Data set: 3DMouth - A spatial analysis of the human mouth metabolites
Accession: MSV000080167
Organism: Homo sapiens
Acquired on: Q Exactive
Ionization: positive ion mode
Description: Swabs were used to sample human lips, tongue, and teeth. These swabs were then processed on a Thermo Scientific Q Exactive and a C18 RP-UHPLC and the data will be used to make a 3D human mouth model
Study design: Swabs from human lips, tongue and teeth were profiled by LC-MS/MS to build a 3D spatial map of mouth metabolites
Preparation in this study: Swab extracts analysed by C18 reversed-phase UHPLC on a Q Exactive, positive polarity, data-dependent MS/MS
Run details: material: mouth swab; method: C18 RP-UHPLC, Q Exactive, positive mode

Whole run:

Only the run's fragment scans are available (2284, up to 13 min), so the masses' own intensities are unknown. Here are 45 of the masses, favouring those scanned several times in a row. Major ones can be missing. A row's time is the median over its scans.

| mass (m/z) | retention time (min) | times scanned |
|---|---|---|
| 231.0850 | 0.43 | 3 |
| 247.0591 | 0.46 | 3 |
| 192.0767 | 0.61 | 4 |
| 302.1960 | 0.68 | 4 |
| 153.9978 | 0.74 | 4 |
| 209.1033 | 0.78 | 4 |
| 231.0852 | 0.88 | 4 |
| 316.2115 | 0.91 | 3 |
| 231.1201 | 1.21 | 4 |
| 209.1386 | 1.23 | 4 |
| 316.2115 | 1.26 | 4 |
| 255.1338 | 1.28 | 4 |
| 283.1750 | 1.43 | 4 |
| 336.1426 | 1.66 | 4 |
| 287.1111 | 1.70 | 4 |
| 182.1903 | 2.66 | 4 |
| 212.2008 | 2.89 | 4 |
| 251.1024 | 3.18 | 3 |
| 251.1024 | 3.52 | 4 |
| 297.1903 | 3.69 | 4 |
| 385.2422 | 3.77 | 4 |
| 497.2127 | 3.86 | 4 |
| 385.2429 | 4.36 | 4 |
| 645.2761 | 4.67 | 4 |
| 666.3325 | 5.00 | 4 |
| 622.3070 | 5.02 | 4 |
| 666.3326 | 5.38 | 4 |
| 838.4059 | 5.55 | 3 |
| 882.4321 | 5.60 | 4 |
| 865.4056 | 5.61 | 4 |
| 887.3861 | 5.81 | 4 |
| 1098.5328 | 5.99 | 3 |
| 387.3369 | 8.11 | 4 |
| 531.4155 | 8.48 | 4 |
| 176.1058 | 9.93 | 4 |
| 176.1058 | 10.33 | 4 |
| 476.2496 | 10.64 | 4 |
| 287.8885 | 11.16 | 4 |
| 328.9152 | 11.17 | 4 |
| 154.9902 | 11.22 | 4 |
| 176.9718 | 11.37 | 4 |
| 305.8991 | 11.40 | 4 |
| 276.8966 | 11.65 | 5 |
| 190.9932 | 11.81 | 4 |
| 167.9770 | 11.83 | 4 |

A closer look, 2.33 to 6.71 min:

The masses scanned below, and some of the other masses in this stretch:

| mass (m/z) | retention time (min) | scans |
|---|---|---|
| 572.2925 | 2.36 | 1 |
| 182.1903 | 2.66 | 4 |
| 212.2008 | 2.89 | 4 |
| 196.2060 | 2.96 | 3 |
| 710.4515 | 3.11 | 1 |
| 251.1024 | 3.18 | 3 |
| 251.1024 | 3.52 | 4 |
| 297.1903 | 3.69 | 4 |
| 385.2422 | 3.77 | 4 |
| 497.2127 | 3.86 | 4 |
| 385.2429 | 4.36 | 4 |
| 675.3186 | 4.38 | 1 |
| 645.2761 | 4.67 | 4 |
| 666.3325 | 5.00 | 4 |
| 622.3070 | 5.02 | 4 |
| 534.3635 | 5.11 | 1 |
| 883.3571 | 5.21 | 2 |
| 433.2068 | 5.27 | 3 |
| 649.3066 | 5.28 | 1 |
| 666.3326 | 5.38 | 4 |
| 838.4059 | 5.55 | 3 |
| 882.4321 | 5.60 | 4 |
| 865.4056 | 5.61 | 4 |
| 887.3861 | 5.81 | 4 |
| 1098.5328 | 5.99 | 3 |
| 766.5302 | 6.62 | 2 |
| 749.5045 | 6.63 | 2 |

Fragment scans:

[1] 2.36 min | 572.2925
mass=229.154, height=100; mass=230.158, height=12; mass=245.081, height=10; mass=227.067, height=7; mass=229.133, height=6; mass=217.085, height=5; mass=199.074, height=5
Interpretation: Ion formula C25H42N5O10+; adduct and structure open.
Peak formulas, by exact mass:
- 229.154 = C11H21N2O3+
- 229.133 = C14H17N2O+
- 227.067 = C9H11N2O5+

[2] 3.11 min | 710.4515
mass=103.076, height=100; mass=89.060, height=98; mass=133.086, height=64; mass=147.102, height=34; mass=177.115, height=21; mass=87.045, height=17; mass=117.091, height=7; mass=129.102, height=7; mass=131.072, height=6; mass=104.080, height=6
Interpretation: Ion formula C31H68NO16+; adduct and structure open.
Peak formulas, by exact mass:
- 147.102 = C7H15O3+
- 131.072 = C6H11O3+
- 117.091 = C6H13O2+
- 103.076 = C5H11O2+
- 89.060 = C4H9O2+
- 87.045 = C4H7O2+

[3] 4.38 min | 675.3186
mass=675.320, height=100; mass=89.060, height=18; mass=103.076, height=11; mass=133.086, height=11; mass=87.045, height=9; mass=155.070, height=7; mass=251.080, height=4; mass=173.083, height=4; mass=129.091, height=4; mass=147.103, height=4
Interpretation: Ion formula C30H52NaO15+; adduct and structure open. This ion alone may not settle the call.
Peak formulas, by exact mass:
- 675.320 = C30H52NaO15+ precursor
- 147.103 = C7H15O3+
- 129.091 = C7H13O2+
- 103.076 = C5H11O2+
- 89.060 = C4H9O2+
- 87.045 = C4H7O2+

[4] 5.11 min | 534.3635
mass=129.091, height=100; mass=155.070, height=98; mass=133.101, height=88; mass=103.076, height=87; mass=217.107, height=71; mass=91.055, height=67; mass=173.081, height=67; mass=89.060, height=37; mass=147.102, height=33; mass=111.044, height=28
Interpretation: Ion C27H52NO9+, likely [M+NH4]+ of C27H48O9; structure open.
Peak formulas, by exact mass:
- 217.107 = C10H17O5+
- 147.102 = C7H15O3+
- 129.091 = C7H13O2+
- 111.044 = C6H7O2+
- 103.076 = C5H11O2+
- 91.055 = C7H7+
- 89.060 = C4H9O2+

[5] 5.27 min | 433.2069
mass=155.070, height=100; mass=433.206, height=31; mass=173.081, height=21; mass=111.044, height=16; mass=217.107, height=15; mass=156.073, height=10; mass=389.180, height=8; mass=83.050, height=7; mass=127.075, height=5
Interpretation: [M+H]+ of C20H32O10; best candidate, uncertain: 1,4,7,14,17,20-hexaoxacyclohexacosane-8,13,21,26-tetrone, O=C1CCCCC(=O)OCCOCCOC(=O)CCCCC(=O)OCCOCCO1.
Candidates for C20H32O10 [M+H]+, with the chance of each:
- 1,4,7,14,17,20-hexaoxacyclohexacosane-8,13,21,26-tetrone, O=C1CCCCC(=O)OCCOCCOC(=O)CCCCC(=O)OCCOCCO1 0.67
- not listed 0.33
Peak formulas, by exact mass:
- 433.206 = C20H33O10+ precursor
- 389.180 = C18H29O9+ (loss of C2H4O)
- 217.107 = C10H17O5+
- 127.075 = C7H11O2+
- 111.044 = C6H7O2+
- 83.050 = C5H7O+

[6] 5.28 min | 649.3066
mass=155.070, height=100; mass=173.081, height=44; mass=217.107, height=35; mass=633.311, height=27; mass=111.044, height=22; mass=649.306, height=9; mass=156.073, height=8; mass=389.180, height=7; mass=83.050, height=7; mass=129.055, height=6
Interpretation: Tentative composition C30H49O15+.
Candidates for C30H48O15 [M+H]+, with the chance of each:
- O=C1CCCCC(=O)OCCOCCOC(=O)CCCCC(=O)OCCOCCOC(=O)CCCCC(=O)OCCOCCO1 (in silico) 0.22
- not listed 0.78
Peak formulas, by exact mass:
- 649.306 = C30H49O15+ precursor
- 389.180 = C18H29O9+
- 217.107 = C10H17O5+
- 129.055 = C6H9O3+
- 111.044 = C6H7O2+
- 83.050 = C5H7O+

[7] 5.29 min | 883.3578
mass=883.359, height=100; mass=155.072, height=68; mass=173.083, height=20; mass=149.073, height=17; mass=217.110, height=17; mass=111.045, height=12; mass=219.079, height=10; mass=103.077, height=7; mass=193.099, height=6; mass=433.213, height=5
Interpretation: Low-mass fragments fit 111.045 C6H7O2+.

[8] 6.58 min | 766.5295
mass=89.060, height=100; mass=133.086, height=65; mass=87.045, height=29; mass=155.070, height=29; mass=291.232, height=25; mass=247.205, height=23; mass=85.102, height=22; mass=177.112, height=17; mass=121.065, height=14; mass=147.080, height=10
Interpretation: [M+NH4]+ of C39H72O13; a weak lead is CCCCCCCCCc1ccc(OCCOCCOCCOCCOCCOCCOCCOCCOCCOCCOCCOCCO)cc1 or something close to it.
Candidates for C39H72O13 [M+NH4]+, with the chance of each:
- CCCCCCCCCc1ccc(OCCOCCOCCOCCOCCOCCOCCOCCOCCOCCOCCOCCO)cc1 0.33
- CCCCCCC(C)(C)c1ccc(OCCOCCOCCOCCOCCOCCOCCOCCOCCOCCOCCOCCO)cc1 0.04
- not listed 0.63
Peak formulas, by exact mass:
- 291.232 = C19H31O2+
- 247.205 = C17H27O+
- 177.112 = C8H17O4+
- 147.080 = C10H11O+
- 121.065 = C8H9O+
- 89.060 = C4H9O2+
- 87.045 = C4H7O2+
- 85.102 = C6H13+

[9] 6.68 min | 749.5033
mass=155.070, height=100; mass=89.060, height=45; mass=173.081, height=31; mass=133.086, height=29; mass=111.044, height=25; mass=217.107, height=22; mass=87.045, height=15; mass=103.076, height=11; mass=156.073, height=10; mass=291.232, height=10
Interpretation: Appears at about the same time as scan 8, and the two masses fit one molecule, C39H72O13, as [M+NH4]+ there and [M+H]+ here. So this ion is probably C39H73O13+.
Peak formulas, by exact mass:
- 291.232 = C19H31O2+
- 217.107 = C10H17O5+
- 111.044 = C6H7O2+
- 103.076 = C5H11O2+
- 89.060 = C4H9O2+
- 87.045 = C4H7O2+

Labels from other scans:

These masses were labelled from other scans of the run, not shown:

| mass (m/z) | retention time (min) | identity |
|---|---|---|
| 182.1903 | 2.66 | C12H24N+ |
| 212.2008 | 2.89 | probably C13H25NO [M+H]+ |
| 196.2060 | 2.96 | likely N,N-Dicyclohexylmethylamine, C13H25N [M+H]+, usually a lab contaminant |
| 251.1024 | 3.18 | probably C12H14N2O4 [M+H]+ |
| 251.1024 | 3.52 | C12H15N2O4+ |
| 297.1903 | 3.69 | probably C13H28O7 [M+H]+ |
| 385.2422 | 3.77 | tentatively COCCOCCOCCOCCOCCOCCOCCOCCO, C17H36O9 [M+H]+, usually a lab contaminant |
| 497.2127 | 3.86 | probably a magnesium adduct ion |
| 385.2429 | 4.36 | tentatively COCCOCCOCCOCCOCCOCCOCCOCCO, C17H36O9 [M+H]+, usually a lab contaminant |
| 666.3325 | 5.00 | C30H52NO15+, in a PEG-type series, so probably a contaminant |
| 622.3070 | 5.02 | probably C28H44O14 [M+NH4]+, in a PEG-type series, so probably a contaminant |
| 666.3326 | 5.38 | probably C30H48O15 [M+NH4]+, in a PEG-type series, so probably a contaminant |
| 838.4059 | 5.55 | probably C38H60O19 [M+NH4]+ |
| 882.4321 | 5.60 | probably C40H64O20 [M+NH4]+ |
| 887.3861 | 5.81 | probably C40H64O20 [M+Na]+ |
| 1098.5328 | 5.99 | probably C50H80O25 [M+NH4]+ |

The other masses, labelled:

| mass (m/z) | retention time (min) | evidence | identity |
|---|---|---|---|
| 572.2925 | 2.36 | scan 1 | C25H42N5O10+ |
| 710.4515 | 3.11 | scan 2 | C31H68NO16+, in a PEG-type series, so probably a contaminant |
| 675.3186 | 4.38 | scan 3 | probably C30H52NaO15+ |
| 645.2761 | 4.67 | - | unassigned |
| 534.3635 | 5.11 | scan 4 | probably C27H48O9 [M+NH4]+ |
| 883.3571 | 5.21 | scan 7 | unassigned |
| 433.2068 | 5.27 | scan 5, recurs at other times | tentatively 1,4,7,14,17,20-hexaoxacyclohexacosane-8,13,21,26-tetrone, C20H32O10 [M+H]+, usually a lab contaminant (perhaps background, or a peak's tail) |
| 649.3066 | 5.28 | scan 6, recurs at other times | tentatively C30H49O15+ (perhaps background, or a peak's tail) |
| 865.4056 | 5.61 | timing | probably [M+H]+ of the molecule that gives 882.4321 (C40H64O20) |
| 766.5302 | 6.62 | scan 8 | tentatively CCCCCCCCCc1ccc(OCCOCCOCCOCCOCCOCCOCCOCCOCCOCCOCCOCCO)cc1 or an isomer, C39H72O13 [M+NH4]+, usually a lab contaminant |
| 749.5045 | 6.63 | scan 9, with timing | probably [M+H]+ of the molecule that gives 766.5302 (C39H72O13), usually a lab contaminant |

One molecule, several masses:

- At 5.60 min, 2 masses probably come from one molecule, C40H64O20: 882.4321 [M+NH4]+ and 865.4056 [M+H]+.
- At 6.62 min, 2 masses probably come from one molecule, tentatively CCCCCCCCCc1ccc(OCCOCCOCCOCCOCCOCCOCCOCCOCCOCCOCCOCCO)cc1 or an isomer (C39H72O13), usually a lab contaminant: 766.5302 [M+NH4]+ and 749.5045 [M+H]+.